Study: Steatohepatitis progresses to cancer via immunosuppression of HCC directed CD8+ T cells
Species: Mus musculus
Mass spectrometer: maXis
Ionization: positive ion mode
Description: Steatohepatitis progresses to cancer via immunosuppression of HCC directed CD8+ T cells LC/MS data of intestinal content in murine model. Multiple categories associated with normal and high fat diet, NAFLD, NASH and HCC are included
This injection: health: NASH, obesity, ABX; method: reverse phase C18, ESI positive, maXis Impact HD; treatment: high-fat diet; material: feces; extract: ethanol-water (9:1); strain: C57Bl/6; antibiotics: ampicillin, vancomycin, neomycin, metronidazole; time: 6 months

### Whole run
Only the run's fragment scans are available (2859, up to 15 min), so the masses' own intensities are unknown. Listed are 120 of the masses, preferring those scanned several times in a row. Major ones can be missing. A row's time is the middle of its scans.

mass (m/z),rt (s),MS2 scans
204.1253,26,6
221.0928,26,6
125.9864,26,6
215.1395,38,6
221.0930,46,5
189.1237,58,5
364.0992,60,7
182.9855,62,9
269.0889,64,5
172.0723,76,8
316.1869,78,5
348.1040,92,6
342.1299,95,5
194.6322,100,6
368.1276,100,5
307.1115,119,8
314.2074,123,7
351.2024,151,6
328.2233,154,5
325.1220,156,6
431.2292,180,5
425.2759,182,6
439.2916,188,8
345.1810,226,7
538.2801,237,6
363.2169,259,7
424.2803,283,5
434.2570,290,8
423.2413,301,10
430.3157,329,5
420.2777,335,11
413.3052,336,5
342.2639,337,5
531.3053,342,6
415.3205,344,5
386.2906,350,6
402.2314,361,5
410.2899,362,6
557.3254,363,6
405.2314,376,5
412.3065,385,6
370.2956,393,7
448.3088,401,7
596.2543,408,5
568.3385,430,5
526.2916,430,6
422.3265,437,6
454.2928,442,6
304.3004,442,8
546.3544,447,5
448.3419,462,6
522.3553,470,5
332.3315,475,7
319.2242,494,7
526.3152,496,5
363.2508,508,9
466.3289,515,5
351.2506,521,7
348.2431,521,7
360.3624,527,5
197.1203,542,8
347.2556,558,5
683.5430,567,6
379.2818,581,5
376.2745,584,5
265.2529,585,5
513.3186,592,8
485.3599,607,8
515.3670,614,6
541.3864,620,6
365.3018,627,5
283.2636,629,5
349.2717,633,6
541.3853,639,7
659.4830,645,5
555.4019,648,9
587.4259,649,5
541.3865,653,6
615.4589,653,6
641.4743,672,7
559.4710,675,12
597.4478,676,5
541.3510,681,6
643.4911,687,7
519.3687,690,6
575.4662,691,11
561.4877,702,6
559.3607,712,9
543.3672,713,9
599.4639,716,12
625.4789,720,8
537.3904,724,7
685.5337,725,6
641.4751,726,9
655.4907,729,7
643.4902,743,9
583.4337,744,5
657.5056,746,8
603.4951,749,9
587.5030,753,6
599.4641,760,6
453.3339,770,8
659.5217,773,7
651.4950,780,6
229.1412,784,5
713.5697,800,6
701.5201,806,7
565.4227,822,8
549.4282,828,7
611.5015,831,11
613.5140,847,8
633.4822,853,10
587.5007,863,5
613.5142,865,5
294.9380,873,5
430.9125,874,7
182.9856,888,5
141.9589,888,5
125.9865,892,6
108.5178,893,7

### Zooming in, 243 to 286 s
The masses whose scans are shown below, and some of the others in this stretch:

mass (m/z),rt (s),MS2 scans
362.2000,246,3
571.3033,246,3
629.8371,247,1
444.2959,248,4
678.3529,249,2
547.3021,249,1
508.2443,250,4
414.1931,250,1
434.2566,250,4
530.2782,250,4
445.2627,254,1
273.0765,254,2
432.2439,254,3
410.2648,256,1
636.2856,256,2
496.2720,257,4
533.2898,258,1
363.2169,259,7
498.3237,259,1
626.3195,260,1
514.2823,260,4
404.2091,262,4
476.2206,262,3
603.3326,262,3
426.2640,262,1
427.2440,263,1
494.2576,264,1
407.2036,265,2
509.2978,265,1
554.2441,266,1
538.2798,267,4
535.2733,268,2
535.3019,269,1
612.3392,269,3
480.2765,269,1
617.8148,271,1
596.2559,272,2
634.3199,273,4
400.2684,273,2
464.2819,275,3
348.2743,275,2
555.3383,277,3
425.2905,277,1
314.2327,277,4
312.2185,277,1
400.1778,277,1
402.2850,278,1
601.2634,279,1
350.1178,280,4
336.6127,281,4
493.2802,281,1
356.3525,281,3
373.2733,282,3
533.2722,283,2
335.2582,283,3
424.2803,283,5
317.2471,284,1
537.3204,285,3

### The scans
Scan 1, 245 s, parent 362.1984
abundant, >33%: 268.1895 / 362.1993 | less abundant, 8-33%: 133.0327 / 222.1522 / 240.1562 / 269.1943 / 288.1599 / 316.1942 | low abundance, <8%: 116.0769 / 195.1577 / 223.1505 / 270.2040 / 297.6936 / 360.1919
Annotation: Losses from the precursor: CH2O2 to 316.1942. Formula: undetermined. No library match.

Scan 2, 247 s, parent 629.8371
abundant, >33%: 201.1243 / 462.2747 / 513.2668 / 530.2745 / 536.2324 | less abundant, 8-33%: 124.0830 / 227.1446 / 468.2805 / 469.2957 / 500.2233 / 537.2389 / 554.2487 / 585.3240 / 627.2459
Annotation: Formula: undetermined. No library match.

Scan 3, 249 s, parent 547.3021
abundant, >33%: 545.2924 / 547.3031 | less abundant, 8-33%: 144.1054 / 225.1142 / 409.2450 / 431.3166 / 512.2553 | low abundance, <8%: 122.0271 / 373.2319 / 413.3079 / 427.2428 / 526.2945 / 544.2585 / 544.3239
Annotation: Formula: undetermined. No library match.

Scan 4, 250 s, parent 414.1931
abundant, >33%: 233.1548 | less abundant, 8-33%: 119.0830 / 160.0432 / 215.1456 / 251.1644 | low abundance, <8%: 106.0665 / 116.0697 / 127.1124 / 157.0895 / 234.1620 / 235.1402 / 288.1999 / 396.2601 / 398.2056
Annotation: Best ion formula, uncertain: C20H32NO6S+. A better scan would help confirm this.

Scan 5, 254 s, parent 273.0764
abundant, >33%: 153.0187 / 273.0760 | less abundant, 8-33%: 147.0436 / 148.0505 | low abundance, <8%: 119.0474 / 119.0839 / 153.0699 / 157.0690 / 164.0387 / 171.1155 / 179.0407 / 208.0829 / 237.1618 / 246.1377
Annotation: Composition C15H13O5+; not identified further. Estimated probability 0.98.
Peaks:
147.0436 = C9H7O2+
153.0187 = C7H5O4+
153.0699 = C12H9+
273.0760 = precursor

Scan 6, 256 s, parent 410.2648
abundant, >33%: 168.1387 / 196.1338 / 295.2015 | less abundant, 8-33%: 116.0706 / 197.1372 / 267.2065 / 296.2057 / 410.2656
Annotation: Likely formula C21H35N3O5 ([M+H]+, ion C21H36N3O5+). Estimated probability 0.99. Likely class: Carboxylic acids and derivatives.
Peaks:
116.0706 = C5H10NO2+
168.1387 = C10H18NO+
196.1338 = C11H18NO2+
267.2065 = C15H27N2O2+
295.2015 = C16H27N2O3+
410.2656 = precursor

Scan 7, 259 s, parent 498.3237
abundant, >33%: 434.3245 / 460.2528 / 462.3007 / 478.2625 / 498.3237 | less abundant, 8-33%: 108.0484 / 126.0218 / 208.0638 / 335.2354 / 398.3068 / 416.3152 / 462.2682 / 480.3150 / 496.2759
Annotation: Best ion formula, uncertain: C27H48NO5S+. The call may need more than this one scan.

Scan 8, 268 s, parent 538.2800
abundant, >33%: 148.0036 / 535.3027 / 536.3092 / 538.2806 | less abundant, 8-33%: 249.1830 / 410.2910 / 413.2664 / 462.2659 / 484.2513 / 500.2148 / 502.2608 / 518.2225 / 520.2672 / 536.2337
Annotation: Composition C26H45NNaO7S+; not identified further.

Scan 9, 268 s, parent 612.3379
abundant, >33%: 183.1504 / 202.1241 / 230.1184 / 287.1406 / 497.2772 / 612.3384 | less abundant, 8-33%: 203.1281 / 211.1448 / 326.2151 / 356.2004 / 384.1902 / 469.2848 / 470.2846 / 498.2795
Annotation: Likely formula C32H45N5O7 ([M+H]+, ion C32H46N5O7+). Estimated probability 0.90.
Peaks:
211.1448 = C11H19N2O2+
230.1184 = C14H16NO2+
356.2004 = C25H26NO+
384.1902 = C18H28N2O7+•
469.2848 = C31H37N2O2+
470.2846 = C23H40N3O7+
497.2772 = C27H37N4O5+
612.3384 = precursor

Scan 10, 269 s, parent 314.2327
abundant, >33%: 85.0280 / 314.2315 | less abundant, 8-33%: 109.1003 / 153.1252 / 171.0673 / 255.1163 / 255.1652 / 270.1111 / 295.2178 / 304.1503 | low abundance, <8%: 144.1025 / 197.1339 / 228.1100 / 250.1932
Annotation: Composition C17H32NO4+; not identified further.

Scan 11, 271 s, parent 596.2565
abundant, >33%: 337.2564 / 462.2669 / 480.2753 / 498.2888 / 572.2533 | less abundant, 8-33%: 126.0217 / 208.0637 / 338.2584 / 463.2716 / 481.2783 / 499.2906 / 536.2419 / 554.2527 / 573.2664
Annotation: Composition C26H46NO10S2+; not identified further.

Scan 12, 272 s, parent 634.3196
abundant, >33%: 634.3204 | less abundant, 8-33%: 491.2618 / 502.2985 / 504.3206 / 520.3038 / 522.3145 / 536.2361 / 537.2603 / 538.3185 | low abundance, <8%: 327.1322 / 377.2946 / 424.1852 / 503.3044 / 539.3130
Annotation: Appears at about the same time as scan 9, and together they fit one molecule, C32H45N5O7, as [M+H]+ there and [M+Na]+ here. That would make the ion C32H45N5NaO7+.
Peaks:
327.1322 = C16H20N2NaO4+
377.2946 = C26H37N2+
424.1852 = C21H27N3NaO5+
491.2618 = C26H36N4NaO4+
502.2985 = C24H41N5NaO5+
536.2361 = C27H35N3NaO7+ (loss of C5H10N2)
537.2603 = C30H37N2O7+ (loss of C2H8N3Na)
539.3130 = C31H43N2O6+ (loss of CH2N3NaO)
634.3204 = precursor

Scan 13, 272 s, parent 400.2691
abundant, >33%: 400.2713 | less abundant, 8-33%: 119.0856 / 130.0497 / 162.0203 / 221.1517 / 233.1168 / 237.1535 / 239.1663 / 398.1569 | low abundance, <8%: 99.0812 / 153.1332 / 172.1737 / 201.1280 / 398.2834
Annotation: Best ion formula, uncertain: C21H38NO6+.

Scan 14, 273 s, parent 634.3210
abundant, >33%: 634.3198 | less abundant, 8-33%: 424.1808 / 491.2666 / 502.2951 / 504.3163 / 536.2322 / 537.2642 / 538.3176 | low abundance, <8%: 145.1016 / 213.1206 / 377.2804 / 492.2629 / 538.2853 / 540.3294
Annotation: Comes out with scan 9, and together they fit one molecule, C32H45N5O7, as [M+H]+ there and [M+Na]+ here. The ion is then C32H45N5NaO7+.

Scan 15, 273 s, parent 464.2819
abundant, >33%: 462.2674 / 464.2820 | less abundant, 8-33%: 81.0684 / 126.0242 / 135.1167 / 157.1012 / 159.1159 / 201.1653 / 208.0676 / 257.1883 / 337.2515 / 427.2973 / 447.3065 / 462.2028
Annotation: Best ion formula, uncertain: C26H42NO4S+. A better scan would help confirm this.

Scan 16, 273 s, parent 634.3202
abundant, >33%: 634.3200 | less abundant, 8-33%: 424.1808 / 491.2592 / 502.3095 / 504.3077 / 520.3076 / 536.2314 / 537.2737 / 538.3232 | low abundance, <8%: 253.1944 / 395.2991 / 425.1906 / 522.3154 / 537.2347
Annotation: Elutes with scan 9, and the two masses fit one molecule, C32H45N5O7, as [M+H]+ there and [M+Na]+ here. That would make the ion C32H45N5NaO7+.
Peaks:
253.1944 = C19H25+
424.1808 = C16H27N5NaO7+
425.1906 = C18H27N5O7+•
491.2592 = C23H38N3NaO7+•
634.3200 = precursor

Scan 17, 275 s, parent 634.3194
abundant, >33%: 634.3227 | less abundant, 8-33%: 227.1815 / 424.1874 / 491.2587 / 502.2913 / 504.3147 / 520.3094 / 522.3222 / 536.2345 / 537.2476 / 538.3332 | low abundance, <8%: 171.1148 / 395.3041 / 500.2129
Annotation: Appears at about the same time as scan 9, and the two masses fit one molecule, C32H45N5O7, as [M+H]+ there and [M+Na]+ here. That would make the ion C32H45N5NaO7+.
Peaks:
395.3041 = C24H40N2NaO+
491.2587 = C23H38N3NaO7+•
522.3222 = C31H41N5NaO+
634.3227 = precursor

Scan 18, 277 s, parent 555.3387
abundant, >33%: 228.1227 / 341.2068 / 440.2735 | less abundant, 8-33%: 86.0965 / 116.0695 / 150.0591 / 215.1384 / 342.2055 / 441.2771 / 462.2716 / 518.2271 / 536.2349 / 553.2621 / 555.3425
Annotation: Likely formula C27H46N4O8 ([M+H]+, ion C27H47N4O8+). Estimated probability 0.91. Likely class: Carboxylic acids and derivatives.
Peaks:
86.0965 = C5H12N+
215.1384 = C10H19N2O3+
228.1227 = C11H18NO4+
341.2068 = C17H29N2O5+
555.3425 = precursor

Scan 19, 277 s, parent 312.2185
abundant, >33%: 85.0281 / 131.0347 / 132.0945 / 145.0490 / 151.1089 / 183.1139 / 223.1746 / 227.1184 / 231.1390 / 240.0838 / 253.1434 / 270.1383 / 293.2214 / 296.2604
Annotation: Small ions: 85.0281 C4H5O2+. Formula: undetermined. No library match.

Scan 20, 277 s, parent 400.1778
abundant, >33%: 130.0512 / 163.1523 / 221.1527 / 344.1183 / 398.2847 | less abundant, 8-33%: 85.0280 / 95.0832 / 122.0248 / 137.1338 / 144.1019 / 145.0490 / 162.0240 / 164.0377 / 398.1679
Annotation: Small ions: 144.1019 C7H14NO2+, 85.0280 C4H5O2+. Formula: undetermined. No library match.

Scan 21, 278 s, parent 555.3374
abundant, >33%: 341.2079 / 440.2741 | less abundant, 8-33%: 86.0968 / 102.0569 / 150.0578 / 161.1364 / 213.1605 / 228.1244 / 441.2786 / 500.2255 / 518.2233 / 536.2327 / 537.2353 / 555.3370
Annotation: Composition C27H47N4O8+; not identified further. A better scan would help confirm this.

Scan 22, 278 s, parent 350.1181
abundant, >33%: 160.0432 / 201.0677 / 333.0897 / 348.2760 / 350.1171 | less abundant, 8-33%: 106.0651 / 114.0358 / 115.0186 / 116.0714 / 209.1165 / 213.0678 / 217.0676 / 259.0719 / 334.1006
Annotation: [M+H]+ of C16H19N3O4S; a weak lead is Ampicillin, CC1(C)SC2C(NC(=O)C(N)c3ccccc3)C(=O)N2C1C(=O)O or something close to it. Estimated probability 0.61.
Peaks:
106.0651 = C7H8N+
116.0714 = C5H10NO2+
160.0432 = C6H10NO2S+
209.1165 = C12H17O3+
217.0676 = C13H13OS+
259.0719 = C13H11N2O4+ (loss of C3H9NS)
333.0897 = C16H17N2O4S+ (loss of NH3)
350.1171 = precursor

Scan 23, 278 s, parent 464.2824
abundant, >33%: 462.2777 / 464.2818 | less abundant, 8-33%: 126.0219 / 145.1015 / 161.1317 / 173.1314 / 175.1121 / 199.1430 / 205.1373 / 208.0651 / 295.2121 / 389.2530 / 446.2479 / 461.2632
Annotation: Composition C26H42NO4S+; not identified further. A better scan would help confirm this.

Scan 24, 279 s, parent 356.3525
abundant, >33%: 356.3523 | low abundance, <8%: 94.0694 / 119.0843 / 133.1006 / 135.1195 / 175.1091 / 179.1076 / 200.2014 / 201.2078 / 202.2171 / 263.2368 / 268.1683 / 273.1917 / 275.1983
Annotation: Composition C22H46NO2+; not identified further.

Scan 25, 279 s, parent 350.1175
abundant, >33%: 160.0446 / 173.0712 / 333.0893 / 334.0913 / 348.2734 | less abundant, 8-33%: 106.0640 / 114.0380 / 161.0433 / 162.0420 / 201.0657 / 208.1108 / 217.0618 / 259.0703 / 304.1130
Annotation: Best ion formula, uncertain: C16H20N3O4S+.

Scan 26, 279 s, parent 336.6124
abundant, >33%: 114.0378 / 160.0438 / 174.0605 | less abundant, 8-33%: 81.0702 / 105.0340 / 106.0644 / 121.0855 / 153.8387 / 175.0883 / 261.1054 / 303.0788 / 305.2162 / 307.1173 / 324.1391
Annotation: Small ions: 121.0855 C5H13O3+, 81.0702 C6H9+. Formula: undetermined. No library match.

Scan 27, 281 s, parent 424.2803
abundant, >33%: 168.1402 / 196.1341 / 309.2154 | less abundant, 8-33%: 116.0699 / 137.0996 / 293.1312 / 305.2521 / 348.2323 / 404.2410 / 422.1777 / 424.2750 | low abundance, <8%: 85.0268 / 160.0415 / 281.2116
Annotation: Best ion formula, uncertain: C22H38N3O5+.

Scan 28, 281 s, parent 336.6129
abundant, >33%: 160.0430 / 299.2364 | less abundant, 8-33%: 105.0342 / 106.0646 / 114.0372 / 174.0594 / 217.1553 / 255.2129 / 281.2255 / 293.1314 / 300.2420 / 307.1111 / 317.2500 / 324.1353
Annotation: Small ions: 106.0646 C7H8N+. Formula: undetermined. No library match.

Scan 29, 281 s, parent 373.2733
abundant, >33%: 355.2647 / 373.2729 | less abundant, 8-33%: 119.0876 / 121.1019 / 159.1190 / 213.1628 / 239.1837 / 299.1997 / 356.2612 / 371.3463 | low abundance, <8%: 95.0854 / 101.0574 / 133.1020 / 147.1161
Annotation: Composition C24H37O3+; not identified further.

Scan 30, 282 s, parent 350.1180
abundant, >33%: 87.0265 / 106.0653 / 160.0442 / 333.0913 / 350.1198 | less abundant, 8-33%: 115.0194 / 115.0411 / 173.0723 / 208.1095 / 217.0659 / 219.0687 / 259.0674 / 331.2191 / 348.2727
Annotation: Losses from the precursor: NH3 to 333.0913. Small ions: 106.0653 C7H8N+. Formula: undetermined. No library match.

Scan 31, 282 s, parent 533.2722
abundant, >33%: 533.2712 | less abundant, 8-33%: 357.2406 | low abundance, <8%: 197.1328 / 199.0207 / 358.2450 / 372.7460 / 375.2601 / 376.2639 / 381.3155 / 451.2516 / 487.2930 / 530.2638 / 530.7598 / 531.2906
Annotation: Likely formula C27H42O9 ([M+Na]+, ion C27H42NaO9+). Estimated probability 0.72.
Peaks:
197.1328 = C15H17+
199.0207 = C6H8NaO6+
357.2406 = C21H34NaO3+
533.2712 = precursor

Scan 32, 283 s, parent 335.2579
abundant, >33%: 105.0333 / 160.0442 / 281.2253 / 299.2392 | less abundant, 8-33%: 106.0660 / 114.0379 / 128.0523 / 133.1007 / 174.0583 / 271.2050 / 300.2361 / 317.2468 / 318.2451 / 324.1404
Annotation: Likely formula C21H34O3 ([M+H]+, ion C21H35O3+). Much of the strong signal is not assigned to this ion.

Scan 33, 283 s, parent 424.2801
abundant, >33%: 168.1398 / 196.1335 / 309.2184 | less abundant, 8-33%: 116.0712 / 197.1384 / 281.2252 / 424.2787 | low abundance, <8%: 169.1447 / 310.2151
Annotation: Likely formula C22H37N3O5 ([M+H]+, ion C22H38N3O5+). Estimated probability 0.95.
Peaks:
116.0712 = C5H10NO2+
196.1335 = C11H18NO2+
309.2184 = C17H29N2O3+
424.2787 = precursor

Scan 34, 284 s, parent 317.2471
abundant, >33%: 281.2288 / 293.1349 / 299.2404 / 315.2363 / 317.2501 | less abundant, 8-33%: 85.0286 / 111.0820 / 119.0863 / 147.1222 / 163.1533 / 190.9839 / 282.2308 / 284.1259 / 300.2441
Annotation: Appears at about the same time as scan 32, and together they fit one molecule, C21H34O3, as [M+H]+ there and [M+H-H2O]+ here. From this scan alone: Small ions: 85.0286 C4H5O2+. Formula: undetermined. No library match.

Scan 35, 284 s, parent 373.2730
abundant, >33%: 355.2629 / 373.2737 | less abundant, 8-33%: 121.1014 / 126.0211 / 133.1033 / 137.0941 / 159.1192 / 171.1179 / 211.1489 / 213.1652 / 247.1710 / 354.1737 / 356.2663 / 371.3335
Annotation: Composition C24H37O3+; not identified further. Estimated probability 0.95. Likely class: Steroids and steroid derivatives.
Peaks:
121.1014 = C9H13+
171.1179 = C13H15+
211.1489 = C16H19+
355.2629 = C24H35O2+ (loss of H2O)
373.2737 = precursor

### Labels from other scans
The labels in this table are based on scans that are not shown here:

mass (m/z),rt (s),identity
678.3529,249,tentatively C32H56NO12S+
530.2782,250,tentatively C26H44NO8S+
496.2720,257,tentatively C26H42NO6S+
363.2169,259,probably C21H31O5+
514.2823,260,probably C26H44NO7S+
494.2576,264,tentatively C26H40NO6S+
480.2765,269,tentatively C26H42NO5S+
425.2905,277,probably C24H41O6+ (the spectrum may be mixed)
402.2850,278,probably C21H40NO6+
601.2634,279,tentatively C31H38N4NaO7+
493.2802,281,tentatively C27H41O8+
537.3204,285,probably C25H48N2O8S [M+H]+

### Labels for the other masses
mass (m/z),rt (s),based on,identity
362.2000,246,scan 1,unlabelled
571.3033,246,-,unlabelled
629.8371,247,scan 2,unlabelled
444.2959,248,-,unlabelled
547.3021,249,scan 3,unlabelled
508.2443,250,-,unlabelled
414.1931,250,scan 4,tentatively C20H32NO6S+
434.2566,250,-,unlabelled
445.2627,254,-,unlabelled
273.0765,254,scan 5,C15H13O5+
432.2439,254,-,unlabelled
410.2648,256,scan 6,probably C21H35N3O5 [M+H]+
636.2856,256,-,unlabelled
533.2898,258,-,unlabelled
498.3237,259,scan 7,tentatively C27H48NO5S+
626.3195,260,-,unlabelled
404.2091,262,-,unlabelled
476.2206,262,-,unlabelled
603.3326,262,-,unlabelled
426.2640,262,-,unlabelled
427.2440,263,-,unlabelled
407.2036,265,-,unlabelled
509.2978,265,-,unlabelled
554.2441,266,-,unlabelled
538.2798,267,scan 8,probably C26H45NNaO7S+
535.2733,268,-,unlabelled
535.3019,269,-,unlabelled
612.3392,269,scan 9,probably C32H45N5O7 [M+H]+
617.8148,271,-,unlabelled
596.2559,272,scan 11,probably C26H46NO10S2+
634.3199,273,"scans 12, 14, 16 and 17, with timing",probably [M+Na]+ of the molecule that gives 612.3392 (C32H45N5O7)
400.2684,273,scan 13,tentatively C21H38NO6+
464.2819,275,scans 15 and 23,tentatively C26H42NO4S+
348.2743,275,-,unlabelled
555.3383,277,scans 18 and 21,probably C27H46N4O8 [M+H]+
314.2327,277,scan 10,probably C17H32NO4+
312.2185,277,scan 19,unlabelled
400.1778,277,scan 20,unlabelled
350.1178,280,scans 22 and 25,"tentatively Ampicillin or an isomer, C16H19N3O4S [M+H]+"
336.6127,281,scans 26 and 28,unlabelled
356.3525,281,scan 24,probably C22H46NO2+
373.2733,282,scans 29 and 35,probably C24H37O3+
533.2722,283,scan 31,probably C27H42O9 [M+Na]+
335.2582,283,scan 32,probably C21H34O3 [M+H]+ (the spectrum may be mixed)
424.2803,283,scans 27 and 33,probably C22H37N3O5 [M+H]+
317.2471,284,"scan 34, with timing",probably [M+H-H2O]+ of the molecule that gives 335.2582 (C21H34O3)

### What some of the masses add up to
- At 269 s, 2 masses probably come from one molecule, C32H45N5O7: 612.3392 [M+H]+ and 634.3199 [M+Na]+.
- At 283 s, 2 masses probably come from one molecule, C21H34O3: 335.2582 [M+H]+ and 317.2471 [M+H-H2O]+.